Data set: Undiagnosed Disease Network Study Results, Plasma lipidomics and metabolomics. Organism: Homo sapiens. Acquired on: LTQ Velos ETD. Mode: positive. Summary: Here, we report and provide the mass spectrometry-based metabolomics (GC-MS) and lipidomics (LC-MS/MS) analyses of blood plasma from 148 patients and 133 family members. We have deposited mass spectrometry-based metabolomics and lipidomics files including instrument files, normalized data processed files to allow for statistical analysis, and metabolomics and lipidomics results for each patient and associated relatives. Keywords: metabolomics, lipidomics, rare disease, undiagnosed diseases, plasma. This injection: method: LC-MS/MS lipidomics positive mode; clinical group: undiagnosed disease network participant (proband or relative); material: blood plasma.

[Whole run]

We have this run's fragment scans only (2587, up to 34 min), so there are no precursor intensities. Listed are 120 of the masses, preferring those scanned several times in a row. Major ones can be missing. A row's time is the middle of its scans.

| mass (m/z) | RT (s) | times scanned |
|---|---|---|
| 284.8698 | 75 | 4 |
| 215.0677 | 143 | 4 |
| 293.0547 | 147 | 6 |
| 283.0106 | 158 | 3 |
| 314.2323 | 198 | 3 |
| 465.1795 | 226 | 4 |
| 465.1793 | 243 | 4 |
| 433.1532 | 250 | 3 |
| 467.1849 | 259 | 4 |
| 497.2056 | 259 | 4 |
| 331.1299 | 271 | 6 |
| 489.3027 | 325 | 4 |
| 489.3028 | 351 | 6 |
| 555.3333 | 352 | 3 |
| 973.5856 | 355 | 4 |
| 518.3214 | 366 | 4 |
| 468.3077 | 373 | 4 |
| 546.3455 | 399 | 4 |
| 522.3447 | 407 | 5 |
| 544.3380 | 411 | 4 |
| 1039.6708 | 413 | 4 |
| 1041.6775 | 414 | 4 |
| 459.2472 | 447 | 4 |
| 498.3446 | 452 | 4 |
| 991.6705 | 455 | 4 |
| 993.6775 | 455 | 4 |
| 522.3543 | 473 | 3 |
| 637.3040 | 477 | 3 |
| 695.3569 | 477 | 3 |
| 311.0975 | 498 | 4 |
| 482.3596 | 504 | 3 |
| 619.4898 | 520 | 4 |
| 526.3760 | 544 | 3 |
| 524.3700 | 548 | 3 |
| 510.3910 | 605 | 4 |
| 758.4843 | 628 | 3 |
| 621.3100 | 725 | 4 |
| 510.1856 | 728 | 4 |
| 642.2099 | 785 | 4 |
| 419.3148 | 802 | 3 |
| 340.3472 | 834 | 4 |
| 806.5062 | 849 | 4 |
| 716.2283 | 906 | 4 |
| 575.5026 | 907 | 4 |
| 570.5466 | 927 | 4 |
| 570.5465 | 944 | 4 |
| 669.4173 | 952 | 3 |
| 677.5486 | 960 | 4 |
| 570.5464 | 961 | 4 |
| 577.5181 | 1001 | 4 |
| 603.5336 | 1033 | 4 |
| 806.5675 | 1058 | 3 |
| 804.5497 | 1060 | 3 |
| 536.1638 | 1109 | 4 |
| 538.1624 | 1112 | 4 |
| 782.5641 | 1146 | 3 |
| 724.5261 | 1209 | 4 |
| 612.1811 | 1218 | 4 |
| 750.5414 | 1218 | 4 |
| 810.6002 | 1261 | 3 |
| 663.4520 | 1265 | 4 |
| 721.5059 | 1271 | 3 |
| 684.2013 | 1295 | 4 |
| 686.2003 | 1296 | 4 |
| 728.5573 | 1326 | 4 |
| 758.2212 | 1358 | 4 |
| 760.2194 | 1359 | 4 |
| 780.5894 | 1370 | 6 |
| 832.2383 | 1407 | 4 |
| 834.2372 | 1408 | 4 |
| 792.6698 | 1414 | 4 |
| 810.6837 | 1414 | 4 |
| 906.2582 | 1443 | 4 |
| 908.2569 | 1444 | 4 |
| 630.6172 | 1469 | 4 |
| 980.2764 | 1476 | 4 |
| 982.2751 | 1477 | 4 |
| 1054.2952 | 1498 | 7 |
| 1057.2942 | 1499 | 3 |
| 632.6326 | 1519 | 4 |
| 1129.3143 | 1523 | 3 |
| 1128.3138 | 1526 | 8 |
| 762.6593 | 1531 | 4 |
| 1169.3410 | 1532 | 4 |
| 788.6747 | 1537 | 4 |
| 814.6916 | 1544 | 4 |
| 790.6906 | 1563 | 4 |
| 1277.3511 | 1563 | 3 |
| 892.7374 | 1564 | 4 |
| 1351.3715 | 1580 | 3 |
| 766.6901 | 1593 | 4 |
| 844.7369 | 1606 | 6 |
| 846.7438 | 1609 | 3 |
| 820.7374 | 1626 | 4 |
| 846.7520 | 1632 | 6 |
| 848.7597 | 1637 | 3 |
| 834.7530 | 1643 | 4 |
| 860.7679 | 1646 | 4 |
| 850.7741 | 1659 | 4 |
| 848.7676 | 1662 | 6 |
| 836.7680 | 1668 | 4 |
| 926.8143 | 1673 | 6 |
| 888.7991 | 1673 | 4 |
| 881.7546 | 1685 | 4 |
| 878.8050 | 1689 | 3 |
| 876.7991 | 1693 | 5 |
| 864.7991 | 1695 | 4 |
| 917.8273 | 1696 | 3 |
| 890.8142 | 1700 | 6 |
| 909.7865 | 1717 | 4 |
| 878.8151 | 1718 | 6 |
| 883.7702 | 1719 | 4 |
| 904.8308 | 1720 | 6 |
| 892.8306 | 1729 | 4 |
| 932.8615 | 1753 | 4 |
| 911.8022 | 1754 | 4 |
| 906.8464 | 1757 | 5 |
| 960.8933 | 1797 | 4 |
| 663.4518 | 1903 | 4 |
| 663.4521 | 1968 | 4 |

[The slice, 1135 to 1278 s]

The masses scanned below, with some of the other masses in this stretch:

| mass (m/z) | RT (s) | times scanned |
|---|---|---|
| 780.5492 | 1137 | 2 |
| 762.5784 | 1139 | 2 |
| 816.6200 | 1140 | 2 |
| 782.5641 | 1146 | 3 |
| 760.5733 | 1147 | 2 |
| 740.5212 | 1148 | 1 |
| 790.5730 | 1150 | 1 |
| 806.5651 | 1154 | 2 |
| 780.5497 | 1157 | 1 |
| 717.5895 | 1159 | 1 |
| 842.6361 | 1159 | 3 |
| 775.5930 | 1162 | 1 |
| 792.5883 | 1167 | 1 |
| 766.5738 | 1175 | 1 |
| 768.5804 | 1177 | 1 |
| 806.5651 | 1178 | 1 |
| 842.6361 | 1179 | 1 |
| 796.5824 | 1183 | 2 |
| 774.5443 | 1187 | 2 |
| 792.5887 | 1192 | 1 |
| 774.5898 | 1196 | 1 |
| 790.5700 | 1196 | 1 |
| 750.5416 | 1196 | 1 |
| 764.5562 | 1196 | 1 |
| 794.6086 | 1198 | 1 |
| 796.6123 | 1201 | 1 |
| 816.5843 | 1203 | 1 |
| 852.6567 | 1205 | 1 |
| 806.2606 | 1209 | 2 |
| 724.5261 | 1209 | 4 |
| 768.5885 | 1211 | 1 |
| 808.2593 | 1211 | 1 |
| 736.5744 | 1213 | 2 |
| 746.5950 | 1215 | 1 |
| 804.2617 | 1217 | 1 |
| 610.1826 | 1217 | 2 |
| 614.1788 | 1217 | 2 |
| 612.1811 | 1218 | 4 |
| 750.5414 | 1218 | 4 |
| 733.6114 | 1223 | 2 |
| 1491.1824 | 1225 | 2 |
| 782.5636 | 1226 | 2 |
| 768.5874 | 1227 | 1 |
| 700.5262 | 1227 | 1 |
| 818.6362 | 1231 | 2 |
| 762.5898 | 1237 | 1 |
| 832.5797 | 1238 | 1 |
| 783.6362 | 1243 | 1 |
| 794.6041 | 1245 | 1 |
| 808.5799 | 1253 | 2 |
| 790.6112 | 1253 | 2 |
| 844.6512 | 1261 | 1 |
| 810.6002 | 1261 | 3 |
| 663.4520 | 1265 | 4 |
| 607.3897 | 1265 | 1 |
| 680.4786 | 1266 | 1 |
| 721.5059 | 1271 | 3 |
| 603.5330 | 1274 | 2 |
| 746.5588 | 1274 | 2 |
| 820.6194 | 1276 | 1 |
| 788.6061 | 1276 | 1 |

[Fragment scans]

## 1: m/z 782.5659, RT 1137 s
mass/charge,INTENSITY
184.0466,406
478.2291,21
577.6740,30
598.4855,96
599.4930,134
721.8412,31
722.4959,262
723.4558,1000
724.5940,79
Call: Ion formula probably C44H81NO8P+. A better scan would help confirm this. Some main peaks are unassigned, so the spectrum may be mixed.

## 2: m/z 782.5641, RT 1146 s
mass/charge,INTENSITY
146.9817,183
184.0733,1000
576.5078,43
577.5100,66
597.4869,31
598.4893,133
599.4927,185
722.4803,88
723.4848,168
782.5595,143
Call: Ion formula probably C42H82NNaO8P+. (p = 0.64). Likely class: Glycerophospholipids.
Peak formulas, by exact mass: 146.9817 C2H5NaO4P+ | 782.5595 C42H82NNaO8P+ precursor

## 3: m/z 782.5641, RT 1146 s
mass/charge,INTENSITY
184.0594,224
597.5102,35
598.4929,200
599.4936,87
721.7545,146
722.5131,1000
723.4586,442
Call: A weak lead: PC 36:4, C44H80NO8P, [M+H]+. A better scan would help confirm this. (p = 0.59).
Peak formulas, by exact mass: 184.0594 C8H10NO4+ | 598.4929 C39H66O4+• | 722.5131 C41H73NO7P+

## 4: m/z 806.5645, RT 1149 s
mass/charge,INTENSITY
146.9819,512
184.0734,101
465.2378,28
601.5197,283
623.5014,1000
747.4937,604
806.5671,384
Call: Probably PC 36:3, C44H82NO8P, as [M+Na]+. (p = 0.84).
Peak formulas, by exact mass: 146.9819 C2H5NaO4P+ | 601.5197 C39H69O4+ | 747.4937 C41H73NaO8P+ | 806.5671 C44H82NNaO8P+ precursor

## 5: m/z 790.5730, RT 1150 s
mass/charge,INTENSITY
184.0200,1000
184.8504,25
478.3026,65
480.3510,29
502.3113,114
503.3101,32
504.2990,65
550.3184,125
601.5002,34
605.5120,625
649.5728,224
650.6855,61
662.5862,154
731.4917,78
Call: Ion formula probably C46H81NO7P+. A better scan would help confirm this. Some main peaks are unassigned, so the spectrum may be mixed.

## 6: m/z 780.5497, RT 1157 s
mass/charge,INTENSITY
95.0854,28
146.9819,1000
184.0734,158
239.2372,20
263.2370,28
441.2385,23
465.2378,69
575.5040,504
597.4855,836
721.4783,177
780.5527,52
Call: Likely formula C42H80NO8P ([M+Na]+, ion C42H80NNaO8P+). (p = 0.83). Likely class: Glycerophospholipids.
Peak formulas, by exact mass: 146.9819 C2H5NaO4P+ | 465.2378 C23H39NaO6P+ | 575.5040 C37H67O4+ | 721.4783 C39H71NaO8P+ | 780.5527 C42H80NNaO8P+ precursor

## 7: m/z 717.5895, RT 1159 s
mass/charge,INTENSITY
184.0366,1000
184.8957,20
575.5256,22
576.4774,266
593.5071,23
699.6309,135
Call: Probably SM 35:1;O2, C40H81N2O6P, as [M+H]+. A better scan would help confirm this. (p = 0.77).
Peak formulas, by exact mass: 184.0366 C4H11NO5P+

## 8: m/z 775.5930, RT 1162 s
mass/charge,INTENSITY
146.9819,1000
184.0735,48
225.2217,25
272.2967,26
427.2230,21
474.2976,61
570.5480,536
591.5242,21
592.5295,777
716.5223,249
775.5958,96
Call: Ion formula probably C42H84N2O8P+. (p = 0.79). Likely class: Glycerophospholipids. A better scan would help confirm this.
Peak formulas, by exact mass: 184.0735 C5H15NO4P+ | 474.2976 C24H45NO6P+ | 592.5295 C37H70NO4+ | 716.5223 C39H75NO8P+ | 775.5958 C42H84N2O8P+ precursor

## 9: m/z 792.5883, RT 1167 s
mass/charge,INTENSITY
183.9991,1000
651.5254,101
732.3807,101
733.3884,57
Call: Ion formula probably C46H83NO7P+.

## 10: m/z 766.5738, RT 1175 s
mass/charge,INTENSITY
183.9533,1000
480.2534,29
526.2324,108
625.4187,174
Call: Ion formula probably C44H81NO7P+. A better scan would help confirm this. Some main peaks are unassigned, so the spectrum may be mixed.

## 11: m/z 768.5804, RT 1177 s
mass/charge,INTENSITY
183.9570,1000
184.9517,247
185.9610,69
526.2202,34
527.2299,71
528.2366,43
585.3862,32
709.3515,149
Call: Ion formula probably C44H81NO7P+. What was isolated is the M+2 isotope of that ion.

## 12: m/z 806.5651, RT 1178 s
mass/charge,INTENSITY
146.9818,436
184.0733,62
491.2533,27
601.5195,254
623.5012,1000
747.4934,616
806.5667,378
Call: Probably PC 36:3, C44H82NO8P, as [M+Na]+. (p = 0.84).
Peak formulas, by exact mass: 146.9818 C2H5NaO4P+ | 601.5195 C39H69O4+ | 747.4934 C41H73NaO8P+ | 806.5667 C44H82NNaO8P+ precursor

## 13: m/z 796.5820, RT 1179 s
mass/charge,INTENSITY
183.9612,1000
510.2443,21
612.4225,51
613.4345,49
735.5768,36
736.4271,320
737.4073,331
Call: Ion formula probably C45H83NO8P+. A better scan would help confirm this. Some main peaks are unassigned, so the spectrum may be mixed.

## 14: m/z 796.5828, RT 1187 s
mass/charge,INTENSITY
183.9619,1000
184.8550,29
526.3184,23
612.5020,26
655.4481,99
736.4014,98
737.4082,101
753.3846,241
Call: Ion formula probably C45H83NO8P+. Some main peaks are unassigned, so the spectrum may be mixed.

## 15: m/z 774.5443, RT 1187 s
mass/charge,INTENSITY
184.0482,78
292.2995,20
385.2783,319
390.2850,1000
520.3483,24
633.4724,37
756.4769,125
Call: Ion formula probably C45H77NO7P+. A better scan would help confirm this.

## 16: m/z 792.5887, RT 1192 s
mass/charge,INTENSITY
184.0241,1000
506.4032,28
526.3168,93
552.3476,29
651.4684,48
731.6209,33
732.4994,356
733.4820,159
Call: Ion formula probably C46H83NO7P+. A better scan would help confirm this.

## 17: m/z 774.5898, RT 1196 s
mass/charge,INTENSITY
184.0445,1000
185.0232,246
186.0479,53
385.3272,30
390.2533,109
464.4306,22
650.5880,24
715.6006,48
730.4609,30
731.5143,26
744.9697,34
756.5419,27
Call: Composition C43H83NO8P+; not identified further. What was isolated is the M+2 isotope of that ion.

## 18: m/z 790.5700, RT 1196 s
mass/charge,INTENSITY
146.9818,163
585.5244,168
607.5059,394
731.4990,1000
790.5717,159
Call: Likely formula C44H82NO7P ([M+Na]+, ion C44H82NNaO7P+). (p = 0.77). Likely class: Glycerophospholipids.
Peak formulas, by exact mass: 146.9818 C2H5NaO4P+ | 585.5244 C39H69O3+ | 731.4990 C41H73NaO7P+ | 790.5717 C44H82NNaO7P+ precursor

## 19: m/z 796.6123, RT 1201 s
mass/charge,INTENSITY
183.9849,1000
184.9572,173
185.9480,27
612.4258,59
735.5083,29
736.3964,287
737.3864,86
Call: Ion formula probably C46H85NO7P+. What was isolated is the M+2 isotope of that ion.

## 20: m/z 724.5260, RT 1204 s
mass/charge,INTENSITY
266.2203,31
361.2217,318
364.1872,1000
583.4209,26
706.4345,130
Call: Ion formula probably C41H75NO7P+. (p = 0.81). Likely class: Glycerophospholipids. A better scan would help confirm this.
Peak formulas, by exact mass: 364.1872 C16H31NO6P+

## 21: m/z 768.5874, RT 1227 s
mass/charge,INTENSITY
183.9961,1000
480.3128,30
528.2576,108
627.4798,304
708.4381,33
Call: Ion formula probably C44H83NO7P+. A better scan would help confirm this.

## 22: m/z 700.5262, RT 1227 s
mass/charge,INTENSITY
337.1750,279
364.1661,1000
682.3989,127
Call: Probably PE 34:1, C39H76NO8P, as [M+H-H2O]+. A better scan would help confirm this. (p = 0.73).
Peak formulas, by exact mass: 364.1661 C19H27NO4P+

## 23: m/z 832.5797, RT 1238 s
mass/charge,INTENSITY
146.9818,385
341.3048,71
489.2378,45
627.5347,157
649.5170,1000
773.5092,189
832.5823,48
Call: A weak lead: PC 38:4, C46H84NO8P, [M+Na]+. (p = 0.50).
Peak formulas, by exact mass: 146.9818 C2H5NaO4P+ | 341.3048 C21H41O3+ | 489.2378 C25H39NaO6P+ | 627.5347 C41H71O4+ | 773.5092 C43H75NaO8P+ | 832.5823 C46H84NNaO8P+ precursor

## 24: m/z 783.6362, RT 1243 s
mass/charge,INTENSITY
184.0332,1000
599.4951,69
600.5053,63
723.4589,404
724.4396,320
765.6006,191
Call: Ion formula probably C45H88N2O6P+. A better scan would help confirm this. Some main peaks are unassigned, so the spectrum may be mixed.

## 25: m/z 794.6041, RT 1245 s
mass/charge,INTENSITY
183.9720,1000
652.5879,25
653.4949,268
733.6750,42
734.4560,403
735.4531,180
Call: Ion formula probably C46H85NO7P+. A better scan would help confirm this. Some main peaks are unassigned, so the spectrum may be mixed.

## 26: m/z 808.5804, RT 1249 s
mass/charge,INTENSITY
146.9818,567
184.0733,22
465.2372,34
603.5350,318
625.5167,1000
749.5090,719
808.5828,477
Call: Ion formula probably C44H84NNaO8P+. (p = 0.64). Likely class: Glycerophospholipids.
Peak formulas, by exact mass: 146.9818 C2H5NaO4P+ | 603.5350 C39H71O4+ | 749.5090 C41H75NaO8P+ | 808.5828 C44H84NNaO8P+ precursor

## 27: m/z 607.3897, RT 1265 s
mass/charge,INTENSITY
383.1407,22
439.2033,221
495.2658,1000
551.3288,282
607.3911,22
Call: Likely formula C38H55O4P ([M+H]+, ion C38H56O4P+). (p = 0.88). Likely class: Organic phosphoric acids and derivatives.
Peak formulas, by exact mass: 439.2033 C26H32O4P+ | 495.2658 C30H40O4P+ | 551.3288 C34H48O4P+ | 607.3911 C38H56O4P+ precursor
Ranked candidates for C38H55O4P [M+H]+: CC(C)(C)c1ccc(OP(=O)(Oc2ccc(C(C)(C)C)cc2C(C)(C)C)Oc2ccc(C(C)(C)C)cc2C(C)(C)C)cc1 (in silico): 0.16 | (2-tert-butylphenyl) bis(2,4-ditert-butylphenyl) phosphate, CC(C)(C)c1ccc(OP(=O)(Oc2ccccc2C(C)(C)C)Oc2ccc(C(C)(C)C)cc2C(C)(C)C)c(C(C)(C)C)c1: 0.04 | something else: 0.80

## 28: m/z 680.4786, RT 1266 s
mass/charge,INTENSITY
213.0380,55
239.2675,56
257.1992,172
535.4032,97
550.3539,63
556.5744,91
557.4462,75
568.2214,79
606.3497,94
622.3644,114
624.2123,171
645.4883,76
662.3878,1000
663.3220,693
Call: Ion formula probably C42H67NO4P+. Another ion of the same compound would help confirm this. Some main peaks are unassigned, so the spectrum may be mixed.

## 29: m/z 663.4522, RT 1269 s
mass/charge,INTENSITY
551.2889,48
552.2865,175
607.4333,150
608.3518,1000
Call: Composition C42H64O4P+; not identified further. A better scan would help confirm this. Some main peaks are unassigned, so the spectrum may be mixed.

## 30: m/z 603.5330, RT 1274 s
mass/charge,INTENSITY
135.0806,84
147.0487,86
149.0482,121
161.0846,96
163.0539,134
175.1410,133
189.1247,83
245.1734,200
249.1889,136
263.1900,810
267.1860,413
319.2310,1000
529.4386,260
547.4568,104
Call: Ion formula probably C39H71O4+. Some main peaks are unassigned, so the spectrum may be mixed.

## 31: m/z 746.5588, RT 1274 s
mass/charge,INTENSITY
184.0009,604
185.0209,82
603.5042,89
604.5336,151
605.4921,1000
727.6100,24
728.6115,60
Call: Candidate ion formulas, none certain: C41H82NO6P2+, score 0.61.

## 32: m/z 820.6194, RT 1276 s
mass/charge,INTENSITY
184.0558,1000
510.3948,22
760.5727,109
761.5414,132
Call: Ion formula probably C48H87NO7P+. Some main peaks are unassigned, so the spectrum may be mixed.

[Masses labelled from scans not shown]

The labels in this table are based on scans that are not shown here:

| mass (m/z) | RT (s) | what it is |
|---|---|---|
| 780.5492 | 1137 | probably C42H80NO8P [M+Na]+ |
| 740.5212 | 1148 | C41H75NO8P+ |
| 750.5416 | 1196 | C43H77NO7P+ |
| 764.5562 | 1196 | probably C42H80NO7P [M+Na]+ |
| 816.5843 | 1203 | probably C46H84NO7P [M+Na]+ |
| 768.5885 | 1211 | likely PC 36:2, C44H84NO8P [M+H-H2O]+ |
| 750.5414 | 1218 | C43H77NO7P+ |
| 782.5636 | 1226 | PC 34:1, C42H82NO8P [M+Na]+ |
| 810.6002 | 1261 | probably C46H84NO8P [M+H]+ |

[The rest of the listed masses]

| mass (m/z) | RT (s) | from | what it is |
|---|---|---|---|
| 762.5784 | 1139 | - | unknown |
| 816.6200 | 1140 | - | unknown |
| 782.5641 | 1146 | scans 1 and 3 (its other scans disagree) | tentatively PC 36:4, C44H80NO8P [M+H]+ |
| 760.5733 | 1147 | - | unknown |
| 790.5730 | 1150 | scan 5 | tentatively C46H81NO7P+ (the spectrum may be mixed) |
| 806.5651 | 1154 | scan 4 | likely PC 36:3, C44H82NO8P [M+Na]+ |
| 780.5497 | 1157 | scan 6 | probably C42H80NO8P [M+Na]+ |
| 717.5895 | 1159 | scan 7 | likely SM 35:1;O2, C40H81N2O6P [M+H]+ |
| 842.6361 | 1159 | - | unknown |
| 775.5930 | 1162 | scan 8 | tentatively C42H84N2O8P+ |
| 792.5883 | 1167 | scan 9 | tentatively C46H83NO7P+ |
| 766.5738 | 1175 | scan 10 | tentatively C44H81NO7P+ (the spectrum may be mixed) |
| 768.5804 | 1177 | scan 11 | perhaps an isotope peak of C44H81NO7P+ |
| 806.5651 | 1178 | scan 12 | likely PC 36:3, C44H82NO8P [M+Na]+ |
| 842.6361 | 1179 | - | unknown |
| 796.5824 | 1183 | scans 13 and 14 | tentatively C45H83NO8P+ (the spectrum may be mixed) |
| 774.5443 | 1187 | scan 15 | tentatively C45H77NO7P+ |
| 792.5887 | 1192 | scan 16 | tentatively C46H83NO7P+ |
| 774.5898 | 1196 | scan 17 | perhaps an isotope peak of C43H83NO8P+ |
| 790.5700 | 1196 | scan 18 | probably C44H82NO7P [M+Na]+ |
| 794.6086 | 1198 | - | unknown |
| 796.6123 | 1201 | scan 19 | perhaps an isotope peak of C46H85NO7P+ |
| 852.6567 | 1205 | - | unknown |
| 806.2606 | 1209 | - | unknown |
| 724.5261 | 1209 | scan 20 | tentatively C41H75NO7P+ |
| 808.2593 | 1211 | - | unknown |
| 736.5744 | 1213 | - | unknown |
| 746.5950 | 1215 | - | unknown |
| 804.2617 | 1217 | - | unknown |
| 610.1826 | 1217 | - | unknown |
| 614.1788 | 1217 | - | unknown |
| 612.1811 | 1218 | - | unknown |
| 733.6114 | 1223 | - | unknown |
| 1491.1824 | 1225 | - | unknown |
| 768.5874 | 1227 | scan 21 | tentatively C44H83NO7P+ |
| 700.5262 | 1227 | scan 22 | likely PE 34:1, C39H76NO8P [M+H-H2O]+ |
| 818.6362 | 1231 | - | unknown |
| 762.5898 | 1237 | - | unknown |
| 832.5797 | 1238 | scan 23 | tentatively PC 38:4, C46H84NO8P [M+Na]+ |
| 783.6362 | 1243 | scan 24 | tentatively C45H88N2O6P+ (the spectrum may be mixed) |
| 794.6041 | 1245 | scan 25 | tentatively C46H85NO7P+ (the spectrum may be mixed) |
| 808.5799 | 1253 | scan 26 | tentatively C44H84NNaO8P+ |
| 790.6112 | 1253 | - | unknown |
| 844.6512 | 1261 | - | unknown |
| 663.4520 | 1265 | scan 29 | probably C42H64O4P+ (the spectrum may be mixed) |
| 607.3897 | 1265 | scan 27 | probably C38H55O4P [M+H]+ |
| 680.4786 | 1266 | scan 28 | tentatively C42H67NO4P+ (the spectrum may be mixed) |
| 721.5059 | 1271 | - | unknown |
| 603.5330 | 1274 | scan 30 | tentatively C39H71O4+ (the spectrum may be mixed) |
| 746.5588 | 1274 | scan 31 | unknown |
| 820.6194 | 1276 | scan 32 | tentatively C48H87NO7P+ (the spectrum may be mixed) |
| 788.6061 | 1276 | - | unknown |